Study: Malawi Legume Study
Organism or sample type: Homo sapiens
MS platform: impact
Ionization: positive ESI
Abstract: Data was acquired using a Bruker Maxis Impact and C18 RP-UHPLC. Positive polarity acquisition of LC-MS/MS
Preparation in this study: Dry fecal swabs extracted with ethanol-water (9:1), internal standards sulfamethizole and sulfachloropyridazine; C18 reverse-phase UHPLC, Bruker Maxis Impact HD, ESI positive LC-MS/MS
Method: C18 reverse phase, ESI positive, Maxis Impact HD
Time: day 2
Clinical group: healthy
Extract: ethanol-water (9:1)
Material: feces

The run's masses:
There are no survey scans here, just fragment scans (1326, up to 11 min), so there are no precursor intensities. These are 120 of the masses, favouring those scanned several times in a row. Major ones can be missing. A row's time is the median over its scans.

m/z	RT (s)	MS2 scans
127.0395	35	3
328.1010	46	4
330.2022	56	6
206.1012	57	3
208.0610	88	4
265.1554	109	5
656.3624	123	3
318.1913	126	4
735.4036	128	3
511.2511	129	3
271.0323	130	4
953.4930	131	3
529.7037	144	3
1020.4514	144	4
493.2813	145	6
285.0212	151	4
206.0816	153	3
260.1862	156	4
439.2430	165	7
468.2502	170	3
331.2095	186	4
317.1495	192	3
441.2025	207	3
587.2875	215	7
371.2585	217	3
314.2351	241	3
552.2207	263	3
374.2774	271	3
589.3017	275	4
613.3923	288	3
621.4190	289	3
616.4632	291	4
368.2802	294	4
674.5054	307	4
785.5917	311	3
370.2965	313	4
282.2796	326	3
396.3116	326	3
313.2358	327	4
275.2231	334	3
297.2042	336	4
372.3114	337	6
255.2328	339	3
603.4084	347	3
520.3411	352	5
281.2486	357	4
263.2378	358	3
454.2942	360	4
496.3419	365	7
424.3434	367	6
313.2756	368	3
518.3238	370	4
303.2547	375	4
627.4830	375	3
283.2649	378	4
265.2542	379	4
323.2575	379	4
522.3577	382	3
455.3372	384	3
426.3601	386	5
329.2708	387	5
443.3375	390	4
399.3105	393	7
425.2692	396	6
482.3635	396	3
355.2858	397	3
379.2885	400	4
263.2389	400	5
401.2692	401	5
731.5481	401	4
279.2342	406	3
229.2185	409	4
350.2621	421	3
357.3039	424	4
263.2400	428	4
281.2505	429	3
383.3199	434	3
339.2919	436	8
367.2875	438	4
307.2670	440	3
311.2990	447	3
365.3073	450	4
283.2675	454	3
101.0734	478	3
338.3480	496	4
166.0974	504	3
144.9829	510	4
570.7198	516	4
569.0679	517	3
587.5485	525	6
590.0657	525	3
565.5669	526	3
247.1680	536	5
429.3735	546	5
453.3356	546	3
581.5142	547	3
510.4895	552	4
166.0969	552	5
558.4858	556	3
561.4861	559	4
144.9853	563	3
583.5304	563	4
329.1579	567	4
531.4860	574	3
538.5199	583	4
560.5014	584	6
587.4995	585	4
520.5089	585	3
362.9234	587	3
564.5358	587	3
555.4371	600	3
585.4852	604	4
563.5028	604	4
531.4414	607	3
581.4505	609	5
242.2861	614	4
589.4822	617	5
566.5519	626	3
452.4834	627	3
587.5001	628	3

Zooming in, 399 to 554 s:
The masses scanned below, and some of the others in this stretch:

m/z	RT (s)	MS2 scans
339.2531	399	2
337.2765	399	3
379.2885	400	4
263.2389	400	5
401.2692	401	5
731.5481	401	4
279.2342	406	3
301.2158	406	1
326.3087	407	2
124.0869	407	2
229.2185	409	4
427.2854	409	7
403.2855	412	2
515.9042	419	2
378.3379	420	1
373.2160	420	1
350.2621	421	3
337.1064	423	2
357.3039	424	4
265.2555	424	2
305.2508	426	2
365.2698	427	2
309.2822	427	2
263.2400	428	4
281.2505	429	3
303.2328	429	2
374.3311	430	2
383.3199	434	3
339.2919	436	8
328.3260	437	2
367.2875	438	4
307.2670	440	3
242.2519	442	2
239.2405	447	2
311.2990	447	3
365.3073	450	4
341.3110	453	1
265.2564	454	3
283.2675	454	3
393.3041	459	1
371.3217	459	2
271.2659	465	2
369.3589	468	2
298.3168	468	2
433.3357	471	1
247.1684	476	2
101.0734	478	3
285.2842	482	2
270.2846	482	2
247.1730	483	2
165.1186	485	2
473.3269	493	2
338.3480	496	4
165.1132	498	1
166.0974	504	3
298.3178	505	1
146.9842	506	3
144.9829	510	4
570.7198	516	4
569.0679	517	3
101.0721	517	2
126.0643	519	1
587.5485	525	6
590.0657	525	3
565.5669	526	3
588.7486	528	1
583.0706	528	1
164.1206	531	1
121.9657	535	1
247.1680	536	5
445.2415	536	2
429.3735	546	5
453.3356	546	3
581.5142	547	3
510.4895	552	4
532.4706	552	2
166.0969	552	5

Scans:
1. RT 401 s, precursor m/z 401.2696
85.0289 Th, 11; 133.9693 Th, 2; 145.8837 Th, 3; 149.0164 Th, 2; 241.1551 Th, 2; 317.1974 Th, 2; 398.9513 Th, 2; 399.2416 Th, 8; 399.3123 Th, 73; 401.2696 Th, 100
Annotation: Best ion formula, uncertain: C23H38NaO4+. This ion alone may not settle the call.

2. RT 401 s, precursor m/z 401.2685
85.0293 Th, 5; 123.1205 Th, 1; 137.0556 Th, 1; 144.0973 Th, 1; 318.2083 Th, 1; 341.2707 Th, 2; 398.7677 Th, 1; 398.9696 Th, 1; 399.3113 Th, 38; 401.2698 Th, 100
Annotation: The ion is C23H38NaO4+. This ion alone may not settle the call.

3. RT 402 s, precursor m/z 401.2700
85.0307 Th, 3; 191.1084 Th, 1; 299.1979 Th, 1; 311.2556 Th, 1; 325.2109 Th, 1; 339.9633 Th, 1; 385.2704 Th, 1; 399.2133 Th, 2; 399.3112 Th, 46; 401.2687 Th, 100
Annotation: The ion is C23H38NaO4+. This ion alone may not settle the call.

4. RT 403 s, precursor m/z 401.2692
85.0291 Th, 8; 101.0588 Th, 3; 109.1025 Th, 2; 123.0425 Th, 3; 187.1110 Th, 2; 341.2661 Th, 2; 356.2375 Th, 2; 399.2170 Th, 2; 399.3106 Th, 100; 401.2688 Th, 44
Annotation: The ion is C23H38NaO4+. This ion alone may not settle the call. Some main peaks are unassigned, so the spectrum may be mixed.

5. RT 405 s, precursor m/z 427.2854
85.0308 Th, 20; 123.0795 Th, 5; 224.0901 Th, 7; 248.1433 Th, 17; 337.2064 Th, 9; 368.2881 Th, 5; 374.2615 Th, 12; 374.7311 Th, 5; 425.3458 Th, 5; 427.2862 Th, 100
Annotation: Best ion formula, uncertain: C25H40NaO4+. A better scan would help confirm this.

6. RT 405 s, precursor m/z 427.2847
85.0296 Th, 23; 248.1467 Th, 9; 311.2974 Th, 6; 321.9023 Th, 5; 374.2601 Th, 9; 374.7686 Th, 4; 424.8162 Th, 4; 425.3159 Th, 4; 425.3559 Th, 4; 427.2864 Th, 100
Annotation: Best ion formula, uncertain: C25H40NaO4+. A better scan would help confirm this.

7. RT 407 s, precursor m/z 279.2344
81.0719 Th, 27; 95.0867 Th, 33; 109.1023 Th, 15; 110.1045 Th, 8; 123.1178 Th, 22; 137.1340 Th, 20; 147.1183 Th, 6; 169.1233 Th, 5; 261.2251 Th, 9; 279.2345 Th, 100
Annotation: Probably FA 18:3, C18H30O2, as [M+H]+. (p = 0.79).
Peak formulas, by exact mass: 279.2345: C18H31O2+ (precursor); 169.1233: C10H17O2+; 147.1183: C11H15+; 137.1340: C10H17+; 123.1178: C9H15+; 109.1023: C8H13+; 95.0867: C7H11+; 81.0719: C6H9+

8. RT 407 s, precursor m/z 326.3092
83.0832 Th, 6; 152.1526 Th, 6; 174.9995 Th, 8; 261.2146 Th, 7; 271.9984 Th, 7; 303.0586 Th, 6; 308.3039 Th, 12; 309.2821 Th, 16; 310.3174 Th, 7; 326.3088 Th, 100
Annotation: Best ion formula, uncertain: C20H40NO2+.

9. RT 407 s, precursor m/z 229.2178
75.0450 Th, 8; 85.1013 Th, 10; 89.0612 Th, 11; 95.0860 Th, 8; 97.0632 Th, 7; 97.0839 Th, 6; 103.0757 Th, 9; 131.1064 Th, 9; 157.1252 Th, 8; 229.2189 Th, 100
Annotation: Best ion formula, uncertain: C14H29O2+.

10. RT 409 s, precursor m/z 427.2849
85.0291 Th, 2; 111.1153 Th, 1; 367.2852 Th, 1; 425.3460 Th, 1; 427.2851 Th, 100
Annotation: Best ion formula, uncertain: C25H40NaO4+. A better scan would help confirm this. (p = 0.70).
Peak formulas, by exact mass: 427.2851: C25H40NaO4+ (precursor); 85.0291: C4H5O2+

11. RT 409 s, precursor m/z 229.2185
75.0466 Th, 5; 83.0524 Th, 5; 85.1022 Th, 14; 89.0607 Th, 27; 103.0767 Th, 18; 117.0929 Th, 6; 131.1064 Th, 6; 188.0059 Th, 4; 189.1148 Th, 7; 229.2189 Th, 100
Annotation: Best ion formula, uncertain: C14H29O2+. (p = 0.87).
Possible structures for C14H28O2 [M+H]+ (probability): 27% Ethyl dodecanoate, CCCCCCCCCCCC(=O)OCC; 5% Methyl tridecanoate, CCCCCCCCCCCCC(=O)OC; 3% Myristic acid, CCCCCCCCCCCCCC(=O)O; 65% other
Peak formulas, by exact mass: 229.2189: C14H29O2+ (precursor); 131.1064: C7H15O2+ (loss of C7H14); 117.0929: C6H13O2+; 103.0767: C5H11O2+; 85.1022: C6H13+

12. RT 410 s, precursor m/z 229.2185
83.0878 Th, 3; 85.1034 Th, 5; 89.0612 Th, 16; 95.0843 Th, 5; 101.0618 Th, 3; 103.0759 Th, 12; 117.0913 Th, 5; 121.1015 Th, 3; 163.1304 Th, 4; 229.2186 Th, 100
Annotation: The ion is C14H29O2+. A better scan would help confirm this. (p = 0.98).
Peak formulas, by exact mass: 229.2186: C14H29O2+ (precursor); 121.1015: C9H13+; 117.0913: C6H13O2+; 103.0759: C5H11O2+; 95.0843: C7H11+

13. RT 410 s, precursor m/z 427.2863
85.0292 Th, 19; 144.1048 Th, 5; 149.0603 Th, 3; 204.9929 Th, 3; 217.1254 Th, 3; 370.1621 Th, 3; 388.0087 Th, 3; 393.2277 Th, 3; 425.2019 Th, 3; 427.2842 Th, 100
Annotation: Best ion formula, uncertain: C25H40NaO4+. A better scan would help confirm this.

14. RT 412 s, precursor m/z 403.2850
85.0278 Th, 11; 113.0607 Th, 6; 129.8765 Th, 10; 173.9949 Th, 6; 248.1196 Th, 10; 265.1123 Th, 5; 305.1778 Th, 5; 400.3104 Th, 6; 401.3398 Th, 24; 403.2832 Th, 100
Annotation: Best ion formula, uncertain: C25H39O4+. A better scan would help confirm this.

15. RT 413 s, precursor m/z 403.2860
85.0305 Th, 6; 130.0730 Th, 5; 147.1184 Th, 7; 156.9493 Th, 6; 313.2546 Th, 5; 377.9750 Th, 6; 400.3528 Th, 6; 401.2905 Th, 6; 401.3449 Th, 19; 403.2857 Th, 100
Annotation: Best ion formula, uncertain: C23H40NaO4+. This ion alone may not settle the call.

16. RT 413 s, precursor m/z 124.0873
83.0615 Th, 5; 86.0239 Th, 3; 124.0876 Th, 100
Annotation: The ion is C6H10N3+. A better scan would help confirm this. (p = 0.98).
Peak formulas, by exact mass: 124.0876: C6H10N3+ (precursor); 83.0615: C4H7N2+ (loss of C2H3N)

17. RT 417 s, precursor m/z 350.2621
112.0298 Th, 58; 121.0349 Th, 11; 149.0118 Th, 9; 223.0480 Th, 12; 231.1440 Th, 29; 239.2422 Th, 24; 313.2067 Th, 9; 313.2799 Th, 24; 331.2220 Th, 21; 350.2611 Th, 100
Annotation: Unassigned.

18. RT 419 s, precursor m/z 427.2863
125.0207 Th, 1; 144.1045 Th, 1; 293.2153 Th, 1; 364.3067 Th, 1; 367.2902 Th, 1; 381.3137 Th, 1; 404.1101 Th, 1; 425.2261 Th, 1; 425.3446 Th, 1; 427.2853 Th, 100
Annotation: Best ion formula, uncertain: C25H40NaO4+. A better scan would help confirm this.

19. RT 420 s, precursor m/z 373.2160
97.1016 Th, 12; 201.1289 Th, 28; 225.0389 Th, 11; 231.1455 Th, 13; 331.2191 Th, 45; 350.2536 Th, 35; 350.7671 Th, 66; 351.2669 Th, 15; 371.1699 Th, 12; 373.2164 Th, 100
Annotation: By mass alone: 97.1016 C7H13+.

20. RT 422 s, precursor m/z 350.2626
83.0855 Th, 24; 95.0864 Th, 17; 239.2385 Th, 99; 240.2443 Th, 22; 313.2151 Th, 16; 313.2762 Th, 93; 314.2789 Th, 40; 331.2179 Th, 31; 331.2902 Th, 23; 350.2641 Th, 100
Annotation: By mass alone: 95.0864 C7H11+, 83.0855 C6H11+.

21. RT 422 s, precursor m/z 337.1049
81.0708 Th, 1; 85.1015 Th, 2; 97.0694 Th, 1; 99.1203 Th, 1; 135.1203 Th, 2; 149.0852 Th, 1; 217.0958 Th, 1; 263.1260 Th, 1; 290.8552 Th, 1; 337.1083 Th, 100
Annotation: Best ion formula, uncertain: C18H18NaO5+. A better scan would help confirm this.

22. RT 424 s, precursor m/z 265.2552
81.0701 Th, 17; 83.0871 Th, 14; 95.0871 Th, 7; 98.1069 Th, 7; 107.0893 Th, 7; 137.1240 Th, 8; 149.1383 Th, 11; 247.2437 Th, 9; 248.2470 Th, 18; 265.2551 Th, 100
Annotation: Best ion formula, uncertain: C18H33O+.

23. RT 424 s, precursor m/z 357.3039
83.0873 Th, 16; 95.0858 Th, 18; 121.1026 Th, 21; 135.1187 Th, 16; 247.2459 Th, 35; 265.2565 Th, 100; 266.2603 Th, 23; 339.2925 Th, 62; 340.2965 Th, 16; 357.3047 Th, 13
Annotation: The ion is C21H41O4+.

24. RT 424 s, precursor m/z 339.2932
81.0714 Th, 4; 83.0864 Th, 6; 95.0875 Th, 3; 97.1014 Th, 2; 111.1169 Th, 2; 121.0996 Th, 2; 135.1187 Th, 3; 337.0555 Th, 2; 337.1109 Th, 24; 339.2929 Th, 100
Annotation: Best ion formula, uncertain: C21H39O3+.

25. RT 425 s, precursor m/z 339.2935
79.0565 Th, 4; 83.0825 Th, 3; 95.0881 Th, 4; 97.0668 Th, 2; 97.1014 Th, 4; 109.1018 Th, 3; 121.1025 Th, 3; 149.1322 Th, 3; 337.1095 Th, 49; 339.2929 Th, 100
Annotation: The ion is C21H39O3+. A better scan would help confirm this.

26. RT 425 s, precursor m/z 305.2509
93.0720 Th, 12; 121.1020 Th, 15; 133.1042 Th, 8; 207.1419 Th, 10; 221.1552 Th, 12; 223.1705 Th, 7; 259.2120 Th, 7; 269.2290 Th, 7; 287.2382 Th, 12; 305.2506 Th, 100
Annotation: The ion is C20H33O2+. A better scan would help confirm this. (p = 0.96).
Peak formulas, by exact mass: 305.2506: C20H33O2+ (precursor); 287.2382: C20H31O+ (loss of H2O); 269.2290: C20H29+ (loss of 2 H2O); 223.1705: C14H23O2+ (loss of C6H10); 221.1552: C14H21O2+ (loss of C6H12); 121.1020: C9H13+

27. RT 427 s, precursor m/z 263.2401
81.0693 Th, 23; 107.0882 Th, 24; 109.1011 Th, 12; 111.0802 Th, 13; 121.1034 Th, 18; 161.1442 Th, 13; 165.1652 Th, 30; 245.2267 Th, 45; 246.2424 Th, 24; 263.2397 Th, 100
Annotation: By mass alone: 165.1652 C12H21+.

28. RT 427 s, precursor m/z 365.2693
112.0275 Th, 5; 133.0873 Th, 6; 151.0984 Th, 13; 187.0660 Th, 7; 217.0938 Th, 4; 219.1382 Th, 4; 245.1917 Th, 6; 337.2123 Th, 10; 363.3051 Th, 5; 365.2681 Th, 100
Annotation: Best ion formula, uncertain: C22H37O4+. A better scan would help confirm this.

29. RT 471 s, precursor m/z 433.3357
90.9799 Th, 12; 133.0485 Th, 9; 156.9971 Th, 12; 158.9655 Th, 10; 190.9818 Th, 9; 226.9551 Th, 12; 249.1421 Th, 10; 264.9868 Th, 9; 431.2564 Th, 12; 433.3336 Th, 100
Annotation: Best ion formula, uncertain: C27H45O4+. A better scan would help confirm this.

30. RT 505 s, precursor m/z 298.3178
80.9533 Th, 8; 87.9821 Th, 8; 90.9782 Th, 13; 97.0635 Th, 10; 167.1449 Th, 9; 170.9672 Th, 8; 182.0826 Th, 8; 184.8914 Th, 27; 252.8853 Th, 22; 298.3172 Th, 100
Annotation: Not annotated.

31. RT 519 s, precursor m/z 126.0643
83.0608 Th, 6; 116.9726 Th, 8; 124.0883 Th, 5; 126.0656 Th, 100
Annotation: Best ion formula, uncertain: C5H8N3O+.

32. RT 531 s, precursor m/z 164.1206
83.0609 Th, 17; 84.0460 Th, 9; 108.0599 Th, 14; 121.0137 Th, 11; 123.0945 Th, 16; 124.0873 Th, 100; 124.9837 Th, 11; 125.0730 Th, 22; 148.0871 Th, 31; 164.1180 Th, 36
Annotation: By mass alone: 83.0609 C4H7N2+.

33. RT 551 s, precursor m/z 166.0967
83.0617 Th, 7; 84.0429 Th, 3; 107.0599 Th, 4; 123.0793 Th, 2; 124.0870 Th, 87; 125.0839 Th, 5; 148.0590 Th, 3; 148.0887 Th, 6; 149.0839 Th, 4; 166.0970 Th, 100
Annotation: C8H12N3O+; most likely C8H11N3O as [M+H]+. No structure assigned. (p = 0.87).
Possible structures for C8H11N3O [M+H]+ (probability): 8% CC(=O)Nc1ccc(C)c(N)n1 (in silico); 4% CC(=O)Nc1cc(C)cc(N)n1 (in silico); 3% CC(=O)Nc1nc(N)ccc1C (in silico); 85% other
Peak formulas, by exact mass: 166.0970: C8H12N3O+ (precursor); 148.0887: C8H10N3+ (loss of H2O); 124.0870: C6H10N3+ (loss of C2H2O); 107.0599: C6H7N2+ (loss of C2H5NO); 83.0617: C4H7N2+ (loss of C4H5NO)

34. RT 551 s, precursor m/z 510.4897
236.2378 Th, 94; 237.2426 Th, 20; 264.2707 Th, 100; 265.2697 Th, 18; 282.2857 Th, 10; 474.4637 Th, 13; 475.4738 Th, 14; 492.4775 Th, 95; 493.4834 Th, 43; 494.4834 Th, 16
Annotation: A weak lead: Cer 32:1;O2, C32H63NO3, [M+H]+. (p = 0.56).
Peak formulas, by exact mass: 492.4775: C32H62NO2+ (loss of H2O); 474.4637: C32H60NO+ (loss of 2 H2O); 264.2707: C18H34N+; 236.2378: C16H30N+

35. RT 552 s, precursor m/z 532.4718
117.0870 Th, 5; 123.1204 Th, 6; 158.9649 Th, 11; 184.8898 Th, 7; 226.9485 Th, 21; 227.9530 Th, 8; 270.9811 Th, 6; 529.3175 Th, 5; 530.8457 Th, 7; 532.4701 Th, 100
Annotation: Comes out with scan 34, and the two masses fit one molecule, C32H63NO3, as [M+H]+ there and [M+Na]+ here. So this ion is probably C32H63NNaO3+.

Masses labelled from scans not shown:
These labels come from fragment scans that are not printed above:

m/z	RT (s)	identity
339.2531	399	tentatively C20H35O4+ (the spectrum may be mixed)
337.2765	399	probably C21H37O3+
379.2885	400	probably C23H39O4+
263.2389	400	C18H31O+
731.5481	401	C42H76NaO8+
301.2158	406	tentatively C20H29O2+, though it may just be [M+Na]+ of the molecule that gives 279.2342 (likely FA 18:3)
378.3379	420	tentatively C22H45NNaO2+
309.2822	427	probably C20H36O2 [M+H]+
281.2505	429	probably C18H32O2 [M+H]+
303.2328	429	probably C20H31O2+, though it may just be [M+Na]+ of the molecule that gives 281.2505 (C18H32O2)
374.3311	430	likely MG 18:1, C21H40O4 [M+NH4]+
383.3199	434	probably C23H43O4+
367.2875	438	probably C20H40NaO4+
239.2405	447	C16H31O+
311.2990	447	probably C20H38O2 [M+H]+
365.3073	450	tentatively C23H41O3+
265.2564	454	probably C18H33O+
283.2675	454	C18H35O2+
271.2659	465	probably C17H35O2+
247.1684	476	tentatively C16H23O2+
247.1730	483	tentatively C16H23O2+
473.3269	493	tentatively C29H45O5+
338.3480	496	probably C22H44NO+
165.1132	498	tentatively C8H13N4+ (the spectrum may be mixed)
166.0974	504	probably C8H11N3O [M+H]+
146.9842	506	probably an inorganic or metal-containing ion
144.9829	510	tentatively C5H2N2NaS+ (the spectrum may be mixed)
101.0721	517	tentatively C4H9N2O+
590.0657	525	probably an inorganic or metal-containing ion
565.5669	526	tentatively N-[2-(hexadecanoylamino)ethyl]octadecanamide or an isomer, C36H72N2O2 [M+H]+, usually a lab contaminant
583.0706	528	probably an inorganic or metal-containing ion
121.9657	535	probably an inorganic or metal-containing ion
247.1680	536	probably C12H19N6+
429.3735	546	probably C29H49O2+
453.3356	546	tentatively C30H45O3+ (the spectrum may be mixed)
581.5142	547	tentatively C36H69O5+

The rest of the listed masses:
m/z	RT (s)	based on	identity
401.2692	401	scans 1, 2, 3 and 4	tentatively C23H38NaO4+
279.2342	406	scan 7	likely FA 18:3, C18H30O2 [M+H]+
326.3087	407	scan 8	tentatively C20H40NO2+
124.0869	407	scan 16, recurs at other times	probably C6H10N3+ (perhaps background, or a peak's tail)
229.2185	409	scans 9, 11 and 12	tentatively C14H29O2+
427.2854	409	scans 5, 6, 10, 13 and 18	tentatively C25H40NaO4+
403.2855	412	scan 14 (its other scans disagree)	tentatively C25H39O4+
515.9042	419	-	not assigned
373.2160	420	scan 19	not assigned
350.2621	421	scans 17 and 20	not assigned
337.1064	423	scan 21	tentatively C18H18NaO5+
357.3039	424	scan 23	probably C21H41O4+
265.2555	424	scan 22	tentatively C18H33O+
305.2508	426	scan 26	probably C20H33O2+
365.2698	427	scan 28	tentatively C22H37O4+
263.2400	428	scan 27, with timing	probably [M+H-H2O]+ of the molecule that gives 281.2505 (C18H32O2)
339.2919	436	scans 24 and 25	tentatively C21H39O3+
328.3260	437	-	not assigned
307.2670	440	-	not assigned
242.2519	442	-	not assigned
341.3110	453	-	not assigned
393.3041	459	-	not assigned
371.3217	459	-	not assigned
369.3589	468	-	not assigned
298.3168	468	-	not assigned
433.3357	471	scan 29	tentatively C27H45O4+
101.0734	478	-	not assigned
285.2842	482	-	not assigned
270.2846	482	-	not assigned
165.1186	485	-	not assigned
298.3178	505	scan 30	not assigned
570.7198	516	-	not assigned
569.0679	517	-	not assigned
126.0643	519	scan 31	tentatively C5H8N3O+
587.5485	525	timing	probably [M+Na]+ of the molecule that gives 565.5669 (tentatively N-[2-(hexadecanoylamino)ethyl]octadecanamide or an isomer), usually a lab contaminant
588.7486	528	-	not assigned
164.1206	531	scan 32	not assigned
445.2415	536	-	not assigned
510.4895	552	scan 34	tentatively Cer 32:1;O2, C32H63NO3 [M+H]+
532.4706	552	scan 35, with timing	probably [M+Na]+ of the molecule that gives 510.4895 (tentatively Cer 32:1;O2)
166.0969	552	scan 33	probably C8H11N3O [M+H]+

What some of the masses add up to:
- At 429 s, 2 masses probably come from one molecule, C18H32O2: 281.2505 [M+H]+ and 263.2400 [M+H-H2O]+.
- At 526 s, 2 masses probably come from one molecule, tentatively N-[2-(hexadecanoylamino)ethyl]octadecanamide or an isomer (C36H72N2O2), usually a lab contaminant: 565.5669 [M+H]+ and 587.5485 [M+Na]+.
- At 552 s, 2 masses probably come from one molecule, tentatively Cer 32:1;O2 (C32H63NO3): 510.4895 [M+H]+ and 532.4706 [M+Na]+.